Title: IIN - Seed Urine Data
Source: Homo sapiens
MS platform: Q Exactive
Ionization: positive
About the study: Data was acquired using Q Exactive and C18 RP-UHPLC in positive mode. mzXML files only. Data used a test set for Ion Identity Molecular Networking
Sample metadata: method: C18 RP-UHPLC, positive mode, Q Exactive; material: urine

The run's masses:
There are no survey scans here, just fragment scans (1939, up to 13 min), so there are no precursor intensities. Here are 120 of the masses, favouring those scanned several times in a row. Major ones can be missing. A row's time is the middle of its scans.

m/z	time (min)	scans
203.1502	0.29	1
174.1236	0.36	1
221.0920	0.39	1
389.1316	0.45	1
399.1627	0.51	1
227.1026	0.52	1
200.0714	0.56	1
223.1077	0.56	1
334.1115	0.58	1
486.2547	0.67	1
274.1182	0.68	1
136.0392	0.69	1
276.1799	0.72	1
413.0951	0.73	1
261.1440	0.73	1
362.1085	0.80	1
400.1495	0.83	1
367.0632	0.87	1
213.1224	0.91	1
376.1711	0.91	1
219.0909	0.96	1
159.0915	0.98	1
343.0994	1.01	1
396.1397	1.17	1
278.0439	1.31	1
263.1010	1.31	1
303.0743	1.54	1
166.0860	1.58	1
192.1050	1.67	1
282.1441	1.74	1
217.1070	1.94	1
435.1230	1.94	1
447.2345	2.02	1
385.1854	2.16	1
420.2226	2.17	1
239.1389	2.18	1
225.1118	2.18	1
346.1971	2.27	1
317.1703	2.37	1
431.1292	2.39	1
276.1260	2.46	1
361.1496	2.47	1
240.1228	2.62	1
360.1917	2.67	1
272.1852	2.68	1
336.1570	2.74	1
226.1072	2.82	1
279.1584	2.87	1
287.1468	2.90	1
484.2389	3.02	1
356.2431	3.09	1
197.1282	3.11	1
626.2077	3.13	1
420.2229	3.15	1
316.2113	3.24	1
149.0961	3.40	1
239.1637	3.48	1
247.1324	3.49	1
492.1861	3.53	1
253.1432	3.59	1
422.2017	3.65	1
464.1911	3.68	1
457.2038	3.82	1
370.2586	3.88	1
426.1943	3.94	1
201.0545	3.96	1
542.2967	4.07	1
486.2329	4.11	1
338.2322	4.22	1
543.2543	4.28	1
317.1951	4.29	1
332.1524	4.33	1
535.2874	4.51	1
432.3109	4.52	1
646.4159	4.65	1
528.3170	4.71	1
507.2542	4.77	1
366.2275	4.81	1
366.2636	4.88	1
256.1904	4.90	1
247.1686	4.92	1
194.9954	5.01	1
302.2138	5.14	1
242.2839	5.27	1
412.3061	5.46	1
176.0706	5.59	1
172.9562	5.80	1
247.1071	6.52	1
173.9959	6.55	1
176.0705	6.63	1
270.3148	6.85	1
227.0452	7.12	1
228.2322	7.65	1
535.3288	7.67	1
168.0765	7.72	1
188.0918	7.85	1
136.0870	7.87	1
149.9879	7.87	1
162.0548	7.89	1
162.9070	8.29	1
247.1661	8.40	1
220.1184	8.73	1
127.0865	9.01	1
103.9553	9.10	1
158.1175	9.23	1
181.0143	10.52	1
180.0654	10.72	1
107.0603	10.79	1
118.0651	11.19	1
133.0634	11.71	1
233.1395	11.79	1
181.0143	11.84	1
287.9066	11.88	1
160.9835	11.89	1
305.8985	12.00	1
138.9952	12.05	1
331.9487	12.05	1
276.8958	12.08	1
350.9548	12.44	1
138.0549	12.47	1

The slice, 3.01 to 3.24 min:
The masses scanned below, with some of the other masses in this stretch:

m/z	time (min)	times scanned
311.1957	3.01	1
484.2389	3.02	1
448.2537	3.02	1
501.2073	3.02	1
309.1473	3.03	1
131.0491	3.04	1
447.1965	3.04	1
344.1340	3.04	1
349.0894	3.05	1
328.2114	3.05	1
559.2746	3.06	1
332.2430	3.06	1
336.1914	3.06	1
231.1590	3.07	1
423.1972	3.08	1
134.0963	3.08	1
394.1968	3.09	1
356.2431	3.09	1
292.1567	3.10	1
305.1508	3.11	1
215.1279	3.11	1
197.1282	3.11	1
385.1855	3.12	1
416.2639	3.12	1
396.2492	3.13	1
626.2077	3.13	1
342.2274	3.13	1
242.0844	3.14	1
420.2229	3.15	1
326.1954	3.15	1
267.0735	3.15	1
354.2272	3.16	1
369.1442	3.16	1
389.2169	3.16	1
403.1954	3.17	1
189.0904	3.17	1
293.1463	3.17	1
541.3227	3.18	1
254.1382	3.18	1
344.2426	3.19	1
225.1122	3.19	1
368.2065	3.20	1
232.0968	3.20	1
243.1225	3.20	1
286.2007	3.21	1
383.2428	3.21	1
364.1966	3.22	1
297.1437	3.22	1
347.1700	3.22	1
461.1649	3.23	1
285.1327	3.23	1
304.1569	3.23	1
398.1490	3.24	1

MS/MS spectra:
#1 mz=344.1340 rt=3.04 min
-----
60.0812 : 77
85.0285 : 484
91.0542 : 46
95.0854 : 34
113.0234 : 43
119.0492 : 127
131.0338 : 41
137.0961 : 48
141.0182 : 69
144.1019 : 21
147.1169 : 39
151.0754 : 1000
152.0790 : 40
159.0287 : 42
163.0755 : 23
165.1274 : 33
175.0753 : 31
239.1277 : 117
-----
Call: Tentatively 4-vinylguaiacol glucuronide, C=Cc1ccc(OC2OC(C(=O)O)C(O)C(O)C2O)c(OC)c1 or a related isomer (C15H18O8, [M+NH4]+). Likely class: Organooxygen compounds.
Assigned peaks: 239.1277 C13H19O4+; 159.0287 C6H7O5+; 151.0754 C9H11O2+; 141.0182 C6H5O4+; 137.0961 C9H13O+; 131.0338 C5H7O4+; 119.0492 C8H7O+; 113.0234 C5H5O3+; 91.0542 C7H7+; 85.0285 C4H5O2+
Ranked candidates for C15H18O8 [M+NH4]+: 4-vinylguaiacol glucuronide, C=Cc1ccc(OC2OC(C(=O)O)C(O)C(O)C2O)c(OC)c1, p=22%; none of these, p=78%

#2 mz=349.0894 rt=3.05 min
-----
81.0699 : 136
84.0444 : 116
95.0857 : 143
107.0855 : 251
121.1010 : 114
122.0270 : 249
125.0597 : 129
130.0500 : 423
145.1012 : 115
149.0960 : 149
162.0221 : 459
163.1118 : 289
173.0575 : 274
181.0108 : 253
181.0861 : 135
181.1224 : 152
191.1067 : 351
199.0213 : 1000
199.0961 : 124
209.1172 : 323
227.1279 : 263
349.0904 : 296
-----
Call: Elutes with scan 1, and the two masses fit one molecule, C15H18O8, as [M+NH4]+ there and [M+Na]+ here. That would make the ion C15H18NaO8+.
Assigned peaks: 349.0904 precursor; 209.1172 C12H17O3+; 199.0961 C10H15O4+; 199.0213 C6H8NaO6+; 191.1067 C12H15O2+; 181.1224 C11H17O2+; 181.0861 C10H13O3+; 181.0108 C6H6NaO5+; 173.0575 C9H10NaO2+; 163.1118 C11H15O+; 149.0960 C10H13O+; 145.1012 C11H13+; 125.0597 C7H9O2+; 121.1010 C9H13+; 107.0855 C8H11+; 95.0857 C7H11+; 81.0699 C6H9+

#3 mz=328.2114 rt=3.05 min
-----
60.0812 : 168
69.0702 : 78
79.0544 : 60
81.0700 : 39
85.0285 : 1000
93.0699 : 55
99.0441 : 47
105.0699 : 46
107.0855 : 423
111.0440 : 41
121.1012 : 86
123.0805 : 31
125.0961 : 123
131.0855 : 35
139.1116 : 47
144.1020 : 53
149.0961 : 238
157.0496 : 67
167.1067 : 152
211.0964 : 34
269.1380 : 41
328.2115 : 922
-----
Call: [M+H]+ of CAR 10:2;O, C17H29NO5 (rule-based lipid annotation). The places of the oxygens and of any double bond are not determined.
Assigned peaks: 328.2115 precursor; 269.1380 C14H21O5+ loss of C3H9N; 167.1067 C10H15O2+; 157.0496 C7H9O4+; 149.0961 C10H13O+; 144.1020 C7H14NO2+; 139.1116 C9H15O+; 125.0961 C8H13O+; 121.1012 C9H13+; 111.0440 C6H7O2+; 107.0855 C8H11+; 105.0699 C8H9+; 99.0441 C5H7O2+; 93.0699 C7H9+; 85.0285 C4H5O2+; 79.0544 C6H7+; 69.0702 C5H9+; 60.0812 C3H10N+

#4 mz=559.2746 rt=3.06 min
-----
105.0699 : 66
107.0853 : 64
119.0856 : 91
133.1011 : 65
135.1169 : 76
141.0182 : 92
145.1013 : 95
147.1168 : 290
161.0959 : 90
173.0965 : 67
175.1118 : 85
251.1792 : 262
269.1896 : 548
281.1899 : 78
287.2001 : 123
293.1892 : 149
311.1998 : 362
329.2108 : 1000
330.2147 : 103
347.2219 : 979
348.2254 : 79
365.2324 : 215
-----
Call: Ion C27H43O12+, likely [M+H]+ of C27H42O12; structure open.
Assigned peaks: 365.2324 C21H33O5+; 347.2219 C21H31O4+; 329.2108 C21H29O3+; 293.1892 C21H25O+; 287.2001 C19H27O2+; 281.1899 C20H25O+; 269.1896 C19H25O+; 251.1792 C19H23+; 175.1118 C12H15O+; 173.0965 C12H13O+; 161.0959 C11H13O+; 147.1168 C11H15+; 145.1013 C11H13+; 141.0182 C6H5O4+; 135.1169 C10H15+; 133.1011 C10H13+; 119.0856 C9H11+; 107.0853 C8H11+; 105.0699 C8H9+

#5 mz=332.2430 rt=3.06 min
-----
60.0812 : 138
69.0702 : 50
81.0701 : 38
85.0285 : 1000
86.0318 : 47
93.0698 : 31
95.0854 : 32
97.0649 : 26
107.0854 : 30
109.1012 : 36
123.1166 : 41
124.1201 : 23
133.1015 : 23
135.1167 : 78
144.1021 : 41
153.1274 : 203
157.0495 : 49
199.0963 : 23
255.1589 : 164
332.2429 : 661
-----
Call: Level 3: CAR 10:0;O | C17H33NO5 | [M+H]+.
Assigned peaks: 332.2429 precursor; 255.1589 C14H23O4+; 157.0495 C7H9O4+; 153.1274 C10H17O+; 144.1021 C7H14NO2+; 135.1167 C10H15+; 123.1166 C9H15+; 85.0285 C4H5O2+; 69.0702 C5H9+; 60.0812 C3H10N+

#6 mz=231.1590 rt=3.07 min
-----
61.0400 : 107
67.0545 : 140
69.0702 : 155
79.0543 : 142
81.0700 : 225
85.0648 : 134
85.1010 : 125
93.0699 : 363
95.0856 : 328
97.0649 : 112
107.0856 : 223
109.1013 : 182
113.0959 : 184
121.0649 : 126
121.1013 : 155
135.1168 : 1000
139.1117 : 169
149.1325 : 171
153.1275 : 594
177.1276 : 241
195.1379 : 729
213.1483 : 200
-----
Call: Ion C12H23O4+, likely [M+H]+ of C12H22O4; structure open.
Assigned peaks: 213.1483 C12H21O3+ loss of H2O; 195.1379 C12H19O2+ loss of 2 H2O; 177.1276 C12H17O+ loss of 3 H2O; 153.1275 C10H17O+ loss of C2H6O3; 149.1325 C11H17+; 139.1117 C9H15O+ loss of C3H8O3; 135.1168 C10H15+; 121.1013 C9H13+; 121.0649 C8H9O+; 113.0959 C7H13O+; 109.1013 C8H13+; 107.0856 C8H11+; 97.0649 C6H9O+; 95.0856 C7H11+; 93.0699 C7H9+; 85.1010 C6H13+; 85.0648 C5H9O+; 81.0700 C6H9+; 79.0543 C6H7+; 69.0702 C5H9+; 67.0545 C5H7+

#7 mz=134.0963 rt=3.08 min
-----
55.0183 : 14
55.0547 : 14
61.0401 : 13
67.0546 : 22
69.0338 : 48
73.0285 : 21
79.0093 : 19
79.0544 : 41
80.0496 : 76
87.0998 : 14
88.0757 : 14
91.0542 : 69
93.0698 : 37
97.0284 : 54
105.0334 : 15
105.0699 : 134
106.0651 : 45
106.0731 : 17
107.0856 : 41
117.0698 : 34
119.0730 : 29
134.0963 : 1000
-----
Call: The ion is C9H12N+. Possibly formed in the source.
Assigned peaks: 134.0963 precursor; 119.0730 C8H9N+•; 117.0698 C9H9+ loss of NH3; 107.0856 C8H11+ loss of HCN; 106.0651 C7H8N+ loss of C2H4; 105.0699 C8H9+ loss of CH3N; 93.0698 C7H9+ loss of C2H3N; 91.0542 C7H7+ loss of C2H5N; 80.0496 C5H6N+ loss of C4H6; 79.0544 C6H7+ loss of C3H5N; 67.0546 C5H7+ loss of C4H5N; 55.0547 C4H7+ loss of C5H5N

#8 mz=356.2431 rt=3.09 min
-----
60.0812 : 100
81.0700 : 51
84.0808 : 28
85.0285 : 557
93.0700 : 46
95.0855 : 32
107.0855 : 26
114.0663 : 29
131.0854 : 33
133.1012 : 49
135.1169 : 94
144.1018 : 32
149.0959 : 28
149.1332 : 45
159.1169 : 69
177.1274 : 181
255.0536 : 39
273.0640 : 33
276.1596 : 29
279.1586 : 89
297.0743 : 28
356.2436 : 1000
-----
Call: acylcarnitine; CAR 12:2;O; C19H33NO5; [M+H]+.
Assigned peaks: 356.2436 precursor; 279.1586 C16H23O4+; 276.1596 C16H22NO3+; 177.1274 C12H17O+; 159.1169 C12H15+; 149.1332 C11H17+; 149.0959 C10H13O+; 144.1018 C7H14NO2+; 135.1169 C10H15+; 133.1012 C10H13+; 131.0854 C10H11+; 107.0855 C8H11+; 95.0855 C7H11+; 93.0700 C7H9+; 85.0285 C4H5O2+; 84.0808 C5H10N+; 81.0700 C6H9+; 60.0812 C3H10N+

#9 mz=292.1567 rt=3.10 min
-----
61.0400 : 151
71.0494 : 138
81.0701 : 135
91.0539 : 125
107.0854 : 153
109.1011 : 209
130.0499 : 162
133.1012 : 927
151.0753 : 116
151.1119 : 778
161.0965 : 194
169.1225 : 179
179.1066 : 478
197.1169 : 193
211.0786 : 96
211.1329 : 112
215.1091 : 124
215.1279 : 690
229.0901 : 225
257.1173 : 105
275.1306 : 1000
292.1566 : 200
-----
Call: Best ion formula, uncertain: C13H26NO4S+.
Assigned peaks: 292.1566 precursor; 275.1306 C13H23O4S+ loss of NH3; 229.0901 C11H17O3S+; 215.1279 C11H19O4+ loss of C2H7NS; 215.1091 C11H19O2S+ loss of C2H7NO2; 211.1329 C12H19O3+; 211.0786 C11H15O2S+; 197.1169 C11H17O3+; 179.1066 C11H15O2+; 169.1225 C10H17O2+; 161.0965 C11H13O+; 151.1119 C10H15O+; 151.0753 C9H11O2+; 133.1012 C10H13+; 109.1011 C8H13+; 107.0854 C8H11+; 91.0539 C7H7+; 81.0701 C6H9+; 71.0494 C4H7O+

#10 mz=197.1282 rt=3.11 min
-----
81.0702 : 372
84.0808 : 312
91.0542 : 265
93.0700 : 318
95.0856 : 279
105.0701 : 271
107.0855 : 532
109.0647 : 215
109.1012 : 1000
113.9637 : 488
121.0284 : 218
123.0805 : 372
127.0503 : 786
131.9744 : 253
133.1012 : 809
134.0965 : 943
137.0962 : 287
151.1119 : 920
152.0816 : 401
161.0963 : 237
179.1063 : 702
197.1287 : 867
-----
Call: Ion C10H17N2O2+, likely [M+H]+ of C10H16N2O2; structure open. Likely class: Carboxylic acids and derivatives.
Assigned peaks: 197.1287 precursor; 137.0962 C9H13O+ loss of CH4N2O; 134.0965 C9H12N+ loss of CH5NO2; 127.0503 C5H7N2O2+ loss of C5H10; 123.0805 C8H11O+ loss of C2H6N2O; 109.1012 C8H13+ loss of C2H4N2O2; 109.0647 C7H9O+ loss of C3H8N2O; 107.0855 C8H11+ loss of C2H6N2O2; 105.0701 C8H9+ loss of C2H8N2O2; 95.0856 C7H11+; 93.0700 C7H9+; 91.0542 C7H7+; 84.0808 C5H10N+; 81.0702 C6H9+
Ranked candidates for C10H16N2O2 [M+H]+: alpha-Amino-1H-pyrrole-1-hexanoic acid, NC(CCCCn1cccc1)C(=O)O, p=35%; Amyclenomycin, NC1C=CC(CCC(N)C(=O)O)C=C1, p=11%; none of these, p=54%

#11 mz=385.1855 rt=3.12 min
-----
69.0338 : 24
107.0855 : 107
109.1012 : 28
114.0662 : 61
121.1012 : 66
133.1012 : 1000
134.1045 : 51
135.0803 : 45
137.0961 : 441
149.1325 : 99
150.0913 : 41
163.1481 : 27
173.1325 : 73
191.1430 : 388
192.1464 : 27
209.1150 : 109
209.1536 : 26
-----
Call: Ion C19H29O8+, likely [M+H]+ of C19H28O8; structure open. Likely class: Fatty Acyls.
Assigned peaks: 191.1430 C13H19O+; 173.1325 C13H17+; 149.1325 C11H17+; 137.0961 C9H13O+; 135.0803 C9H11O+; 133.1012 C10H13+; 121.1012 C9H13+; 107.0855 C8H11+
Ranked candidates for C19H28O8 [M+H]+: CC1=CC(=O)CC(C)(C)C1C=CC(C)OC1OC(C(=O)O)C(O)C(O)C1O (in silico), p=13%; none of these, p=87%

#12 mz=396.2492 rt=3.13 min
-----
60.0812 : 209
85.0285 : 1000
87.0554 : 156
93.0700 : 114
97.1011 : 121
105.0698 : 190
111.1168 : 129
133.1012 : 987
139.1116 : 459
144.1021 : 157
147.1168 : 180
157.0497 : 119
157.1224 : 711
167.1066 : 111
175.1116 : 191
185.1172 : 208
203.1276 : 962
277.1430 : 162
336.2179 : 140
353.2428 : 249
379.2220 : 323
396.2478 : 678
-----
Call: C20H34N3O5+ fits the precursor's mass; [M+H]+ of C20H33N3O5. Structure not assigned.
Assigned peaks: 396.2478 precursor; 379.2220 C20H31N2O5+ loss of NH3; 353.2428 C19H33N2O4+ loss of HNCO; 336.2179 C19H30NO4+ loss of CH4N2O; 277.1430 C16H21O4+; 203.1276 C10H19O4+; 185.1172 C10H17O3+; 175.1116 C12H15O+; 167.1066 C10H15O2+; 157.1224 C9H17O2+; 157.0497 C7H9O4+; 147.1168 C11H15+; 144.1021 C7H14NO2+; 139.1116 C9H15O+; 133.1012 C10H13+; 111.1168 C8H15+; 105.0698 C8H9+; 97.1011 C7H13+; 93.0700 C7H9+; 87.0554 C3H7N2O+; 85.0285 C4H5O2+; 60.0812 C3H10N+

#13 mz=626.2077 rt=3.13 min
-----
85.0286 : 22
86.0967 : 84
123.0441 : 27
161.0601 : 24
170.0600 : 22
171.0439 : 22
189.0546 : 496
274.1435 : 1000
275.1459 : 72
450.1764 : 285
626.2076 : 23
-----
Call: Ion C28H36NO15+, likely [M+H]+ of C28H35NO15; structure open.
Assigned peaks: 626.2076 precursor; 450.1764 C22H28NO9+; 274.1435 C16H20NO3+; 189.0546 C11H9O3+; 86.0967 C5H12N+

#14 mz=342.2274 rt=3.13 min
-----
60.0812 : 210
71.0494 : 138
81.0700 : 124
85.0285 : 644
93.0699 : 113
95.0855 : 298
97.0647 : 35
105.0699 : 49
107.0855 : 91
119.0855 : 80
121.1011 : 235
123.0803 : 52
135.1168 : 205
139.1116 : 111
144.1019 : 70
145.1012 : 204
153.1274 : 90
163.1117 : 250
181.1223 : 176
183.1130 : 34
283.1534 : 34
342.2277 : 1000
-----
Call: Fragments are those of a acylcarnitine. Mass fits CAR 11:2;O, C18H31NO5, as [M+H]+.
Assigned peaks: 342.2277 precursor; 283.1534 C15H23O5+ loss of C3H9N; 181.1223 C11H17O2+; 163.1117 C11H15O+; 153.1274 C10H17O+; 145.1012 C11H13+; 144.1019 C7H14NO2+; 139.1116 C9H15O+; 135.1168 C10H15+; 123.0803 C8H11O+; 121.1011 C9H13+; 119.0855 C9H11+; 107.0855 C8H11+; 105.0699 C8H9+; 97.0647 C6H9O+; 95.0855 C7H11+; 93.0699 C7H9+; 85.0285 C4H5O2+; 81.0700 C6H9+; 71.0494 C4H7O+; 60.0812 C3H10N+

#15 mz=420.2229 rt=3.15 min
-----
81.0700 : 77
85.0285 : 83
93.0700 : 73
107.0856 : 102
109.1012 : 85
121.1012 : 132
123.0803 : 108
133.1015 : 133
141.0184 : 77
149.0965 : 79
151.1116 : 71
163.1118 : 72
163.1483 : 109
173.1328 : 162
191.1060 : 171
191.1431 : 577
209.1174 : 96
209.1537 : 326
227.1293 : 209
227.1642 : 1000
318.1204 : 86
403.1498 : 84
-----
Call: The ion is C19H34NO9+.
Assigned peaks: 227.1642 C13H23O3+; 227.1293 C15H17NO+•; 209.1537 C13H21O2+; 209.1174 C12H17O3+; 191.1431 C13H19O+; 191.1060 C12H15O2+; 173.1328 C13H17+; 163.1483 C12H19+; 163.1118 C11H15O+; 151.1116 C10H15O+; 149.0965 C10H13O+; 141.0184 C6H5O4+; 133.1015 C10H13+; 123.0803 C8H11O+; 121.1012 C9H13+; 109.1012 C8H13+; 107.0856 C8H11+; 93.0700 C7H9+; 85.0285 C4H5O2+; 81.0700 C6H9+

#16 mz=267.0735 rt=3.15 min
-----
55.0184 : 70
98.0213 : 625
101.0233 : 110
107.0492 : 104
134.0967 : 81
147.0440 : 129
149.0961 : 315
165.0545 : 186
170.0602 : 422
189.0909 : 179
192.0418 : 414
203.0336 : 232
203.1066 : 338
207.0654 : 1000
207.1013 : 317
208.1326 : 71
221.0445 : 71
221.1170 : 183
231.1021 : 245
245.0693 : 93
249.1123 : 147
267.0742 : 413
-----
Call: Ion C13H12N2NaO3+, likely [M+Na]+ of C13H12N2O3; structure open.
Assigned peaks: 267.0742 precursor; 207.0654 C12H10NNaO+•; 192.0418 C11H7NNaO+ loss of C2H5NO2; 170.0602 C11H8NO+ loss of C2H4NNaO2; 165.0545 C9H9O3+; 147.0440 C9H7O2+; 107.0492 C7H7O+; 101.0233 C4H5O3+; 98.0213 C2H5NNaO2+; 55.0184 C3H3O+
Ranked candidates for C13H12N2O3 [M+Na]+: 2-[3-(1H-indol-2-yl)prop-2-enoylamino]acetic acid, O=C(O)CNC(=O)C=Cc1cc2ccccc2[nH]1, p=7%; Indolyl-3-acryloylglycine, O=C(O)CNC(=O)C=Cc1c[nH]c2ccccc12, p=6%; none of these, p=87%

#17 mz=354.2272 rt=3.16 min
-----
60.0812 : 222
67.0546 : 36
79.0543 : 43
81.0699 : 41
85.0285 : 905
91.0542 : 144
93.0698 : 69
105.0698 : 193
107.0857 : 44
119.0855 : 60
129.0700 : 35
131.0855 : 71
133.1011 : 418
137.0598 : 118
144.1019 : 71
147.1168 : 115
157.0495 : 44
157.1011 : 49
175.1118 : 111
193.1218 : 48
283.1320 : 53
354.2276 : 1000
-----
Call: [M+H]+ of CAR 12:3;O, C19H31NO5 (rule-based lipid annotation). Only the carbons, unsaturation and extra oxygens of the chain are known.
Assigned peaks: 354.2276 precursor; 193.1218 C12H17O2+; 175.1118 C12H15O+; 157.1011 C12H13+; 157.0495 C7H9O4+; 147.1168 C11H15+; 144.1019 C7H14NO2+; 137.0598 C8H9O2+; 133.1011 C10H13+; 131.0855 C10H11+; 119.0855 C9H11+; 107.0857 C8H11+; 105.0698 C8H9+; 93.0698 C7H9+; 91.0542 C7H7+; 85.0285 C4H5O2+; 81.0699 C6H9+; 79.0543 C6H7+; 60.0812 C3H10N+

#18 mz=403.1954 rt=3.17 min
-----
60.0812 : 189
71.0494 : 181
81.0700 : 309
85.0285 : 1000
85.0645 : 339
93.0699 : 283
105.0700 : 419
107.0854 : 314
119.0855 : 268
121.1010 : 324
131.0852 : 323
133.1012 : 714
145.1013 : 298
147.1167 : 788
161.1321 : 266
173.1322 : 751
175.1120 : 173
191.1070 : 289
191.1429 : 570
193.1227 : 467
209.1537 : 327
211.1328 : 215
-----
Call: Ion C19H31O9+, likely [M+H]+ of C19H30O9; structure open.
Assigned peaks: 211.1328 C12H19O3+; 209.1537 C13H21O2+; 193.1227 C12H17O2+; 191.1429 C13H19O+; 191.1070 C12H15O2+; 175.1120 C12H15O+; 173.1322 C13H17+; 161.1321 C12H17+; 147.1167 C11H15+; 145.1013 C11H13+; 133.1012 C10H13+; 131.0852 C10H11+; 121.1010 C9H13+; 119.0855 C9H11+; 107.0854 C8H11+; 105.0700 C8H9+; 93.0699 C7H9+; 85.0645 C5H9O+; 85.0285 C4H5O2+; 81.0700 C6H9+; 71.0494 C4H7O+

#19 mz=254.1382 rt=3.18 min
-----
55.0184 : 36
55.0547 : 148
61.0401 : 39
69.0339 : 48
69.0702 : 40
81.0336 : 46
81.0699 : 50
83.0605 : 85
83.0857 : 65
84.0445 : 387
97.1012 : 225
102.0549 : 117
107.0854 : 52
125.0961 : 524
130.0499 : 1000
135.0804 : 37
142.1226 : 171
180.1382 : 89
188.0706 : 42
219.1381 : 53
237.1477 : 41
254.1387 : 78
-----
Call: The ion is C13H20NO4+. Likely class: Carboxylic acids and derivatives.
Assigned peaks: 254.1387 precursor; 188.0706 C11H10NO2+; 180.1382 C11H18NO+ loss of C2H2O3; 142.1226 C8H16NO+; 130.0499 C5H8NO3+; 125.0961 C8H13O+; 107.0854 C8H11+; 102.0549 C4H8NO2+; 97.1012 C7H13+; 84.0445 C4H6NO+; 83.0857 C6H11+; 81.0699 C6H9+; 81.0336 C5H5O+; 69.0339 C4H5O+; 55.0547 C4H7+

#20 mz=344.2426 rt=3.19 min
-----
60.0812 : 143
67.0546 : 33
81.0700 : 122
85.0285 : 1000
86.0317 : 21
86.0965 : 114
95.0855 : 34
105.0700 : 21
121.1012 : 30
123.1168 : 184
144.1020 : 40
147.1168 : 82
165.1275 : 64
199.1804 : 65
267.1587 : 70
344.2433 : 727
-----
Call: acylcarnitine; CAR 11:1;O; C18H33NO5; [M+H]+. The places of the oxygens and of any double bond are not determined.
Assigned peaks: 344.2433 precursor; 267.1587 C15H23O4+; 165.1275 C11H17O+; 147.1168 C11H15+; 123.1168 C9H15+; 86.0965 C5H12N+; 85.0285 C4H5O2+; 81.0700 C6H9+; 60.0812 C3H10N+

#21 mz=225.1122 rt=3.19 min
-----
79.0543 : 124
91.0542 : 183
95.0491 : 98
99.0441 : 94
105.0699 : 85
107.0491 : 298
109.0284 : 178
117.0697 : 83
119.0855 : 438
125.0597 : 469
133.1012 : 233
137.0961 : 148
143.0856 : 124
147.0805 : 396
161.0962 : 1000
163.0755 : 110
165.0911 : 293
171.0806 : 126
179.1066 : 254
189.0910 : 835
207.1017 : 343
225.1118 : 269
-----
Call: The ion is C12H17O4+.
Assigned peaks: 225.1118 precursor; 207.1017 C12H15O3+ loss of H2O; 189.0910 C12H13O2+ loss of 2 H2O; 179.1066 C11H15O2+ loss of CH2O2; 171.0806 C12H11O+ loss of 3 H2O; 165.0911 C10H13O2+ loss of C2H4O2; 163.0755 C10H11O2+ loss of C2H6O2; 161.0962 C11H13O+ loss of CH2O2 + H2O; 147.0805 C10H11O+ loss of C2H6O3; 143.0856 C11H11+; 137.0961 C9H13O+ loss of C3H4O3; 133.1012 C10H13+ loss of C2H4O4; 125.0597 C7H9O2+; 119.0855 C9H11+; 117.0697 C9H9+; 109.0284 C6H5O2+; 107.0491 C7H7O+; 105.0699 C8H9+; 99.0441 C5H7O2+; 95.0491 C6H7O+; 91.0542 C7H7+; 79.0543 C6H7+

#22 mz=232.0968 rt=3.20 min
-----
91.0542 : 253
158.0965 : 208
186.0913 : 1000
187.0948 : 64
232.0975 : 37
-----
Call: Ion C13H14NO3+, likely [M+H]+ of C13H13NO3; structure open.
Assigned peaks: 232.0975 precursor; 186.0913 C12H12NO+ loss of CH2O2; 158.0965 C11H12N+ loss of C2H2O3; 91.0542 C7H7+

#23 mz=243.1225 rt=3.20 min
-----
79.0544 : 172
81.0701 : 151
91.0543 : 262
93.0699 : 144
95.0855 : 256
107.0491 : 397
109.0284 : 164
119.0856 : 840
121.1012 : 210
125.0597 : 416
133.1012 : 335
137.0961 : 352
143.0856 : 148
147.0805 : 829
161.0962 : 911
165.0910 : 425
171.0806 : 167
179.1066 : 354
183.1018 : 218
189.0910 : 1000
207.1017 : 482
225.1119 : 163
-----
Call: Ion C12H19O5+, likely [M+H]+ of C12H18O5; structure open.
Assigned peaks: 225.1119 C12H17O4+ loss of H2O; 207.1017 C12H15O3+ loss of 2 H2O; 189.0910 C12H13O2+ loss of 3 H2O; 183.1018 C10H15O3+ loss of C2H4O2; 179.1066 C11H15O2+ loss of CH2O2 + H2O; 171.0806 C12H11O+; 165.0910 C10H13O2+ loss of C2H6O3; 161.0962 C11H13O+; 147.0805 C10H11O+; 143.0856 C11H11+; 137.0961 C9H13O+; 133.1012 C10H13+; 125.0597 C7H9O2+; 121.1012 C9H13+; 119.0856 C9H11+; 109.0284 C6H5O2+; 107.0491 C7H7O+; 95.0855 C7H11+; 93.0699 C7H9+; 91.0543 C7H7+; 81.0701 C6H9+; 79.0544 C6H7+

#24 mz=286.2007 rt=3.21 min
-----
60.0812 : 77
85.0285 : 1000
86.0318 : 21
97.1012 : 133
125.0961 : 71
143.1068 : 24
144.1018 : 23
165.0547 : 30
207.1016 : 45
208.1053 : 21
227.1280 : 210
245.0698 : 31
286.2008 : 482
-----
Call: The ion is C15H28NO4+.
Assigned peaks: 286.2008 precursor; 227.1280 C12H19O4+ loss of C3H9N; 125.0961 C8H13O+; 97.1012 C7H13+; 85.0285 C4H5O2+; 60.0812 C3H10N+

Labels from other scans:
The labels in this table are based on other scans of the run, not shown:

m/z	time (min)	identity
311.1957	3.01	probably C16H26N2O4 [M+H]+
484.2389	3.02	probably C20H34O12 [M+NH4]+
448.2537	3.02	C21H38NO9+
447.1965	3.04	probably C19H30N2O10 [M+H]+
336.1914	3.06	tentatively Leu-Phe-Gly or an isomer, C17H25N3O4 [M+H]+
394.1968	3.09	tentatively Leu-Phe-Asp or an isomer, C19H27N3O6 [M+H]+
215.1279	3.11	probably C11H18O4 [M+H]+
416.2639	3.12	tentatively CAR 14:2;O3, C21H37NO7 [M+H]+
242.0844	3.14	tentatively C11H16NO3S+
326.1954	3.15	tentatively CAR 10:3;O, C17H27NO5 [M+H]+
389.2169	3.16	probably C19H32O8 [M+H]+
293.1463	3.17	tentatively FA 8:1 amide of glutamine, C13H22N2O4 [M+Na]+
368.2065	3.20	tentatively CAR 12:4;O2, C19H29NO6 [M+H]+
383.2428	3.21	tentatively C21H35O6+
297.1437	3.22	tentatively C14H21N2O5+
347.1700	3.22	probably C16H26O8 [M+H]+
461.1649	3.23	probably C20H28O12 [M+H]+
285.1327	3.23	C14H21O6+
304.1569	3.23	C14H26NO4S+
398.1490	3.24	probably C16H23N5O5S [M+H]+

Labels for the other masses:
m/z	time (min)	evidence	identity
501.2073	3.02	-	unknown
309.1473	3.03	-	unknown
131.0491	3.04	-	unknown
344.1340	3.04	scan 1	tentatively 4-vinylguaiacol glucuronide or an isomer, C15H18O8 [M+NH4]+
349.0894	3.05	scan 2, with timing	probably [M+Na]+ of the molecule that gives 344.1340 (tentatively 4-vinylguaiacol glucuronide or an isomer)
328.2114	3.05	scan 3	CAR 10:2;O, C17H29NO5 [M+H]+
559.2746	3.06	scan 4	probably C27H42O12 [M+H]+
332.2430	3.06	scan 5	CAR 10:0;O, C17H33NO5 [M+H]+
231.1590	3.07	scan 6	probably C12H22O4 [M+H]+
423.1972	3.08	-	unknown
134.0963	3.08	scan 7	C9H12N+
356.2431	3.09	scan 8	CAR 12:2;O, C19H33NO5 [M+H]+
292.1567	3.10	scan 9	tentatively C13H26NO4S+
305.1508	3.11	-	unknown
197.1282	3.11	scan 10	probably C10H16N2O2 [M+H]+
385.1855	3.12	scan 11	probably C19H28O8 [M+H]+
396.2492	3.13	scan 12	probably C20H33N3O5 [M+H]+
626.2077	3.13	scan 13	probably C28H35NO15 [M+H]+
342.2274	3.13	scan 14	CAR 11:2;O, C18H31NO5 [M+H]+
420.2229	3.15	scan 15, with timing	probably [M+NH4]+ of the molecule that gives 403.1954 (C19H30O9)
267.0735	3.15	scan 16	probably C13H12N2O3 [M+Na]+
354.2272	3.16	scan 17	CAR 12:3;O, C19H31NO5 [M+H]+
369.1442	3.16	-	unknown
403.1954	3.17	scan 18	probably C19H30O9 [M+H]+
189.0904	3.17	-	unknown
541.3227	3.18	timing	probably [2M+H]+ of the molecule that gives 293.1463 (tentatively FA 8:1 amide of glutamine)
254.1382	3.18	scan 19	C13H20NO4+
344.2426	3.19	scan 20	CAR 11:1;O, C18H33NO5 [M+H]+
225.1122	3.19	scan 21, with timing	probably [M+H-H2O]+ of the molecule that gives 243.1225 (C12H18O5)
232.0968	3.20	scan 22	probably C13H13NO3 [M+H]+
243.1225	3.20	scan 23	probably C12H18O5 [M+H]+
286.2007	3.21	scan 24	C15H28NO4+
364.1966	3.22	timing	probably [M+NH4]+ of the molecule that gives 347.1700 (C16H26O8)

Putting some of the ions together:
- At 3.04 min, 2 masses probably come from one molecule, tentatively 4-vinylguaiacol glucuronide or an isomer (C15H18O8): 344.1340 [M+NH4]+ and 349.0894 [M+Na]+.
- At 3.17 min, 2 masses probably come from one molecule, C19H30O9: 403.1954 [M+H]+ and 420.2229 [M+NH4]+.
- At 3.17 min, 2 masses probably come from one molecule, tentatively FA 8:1 amide of glutamine (C13H22N2O4): 293.1463 [M+Na]+ and 541.3227 [2M+H]+.
- At 3.20 min, 2 masses probably come from one molecule, C12H18O5: 243.1225 [M+H]+ and 225.1122 [M+H-H2O]+.
- At 3.22 min, 2 masses probably come from one molecule, C16H26O8: 347.1700 [M+H]+ and 364.1966 [M+NH4]+.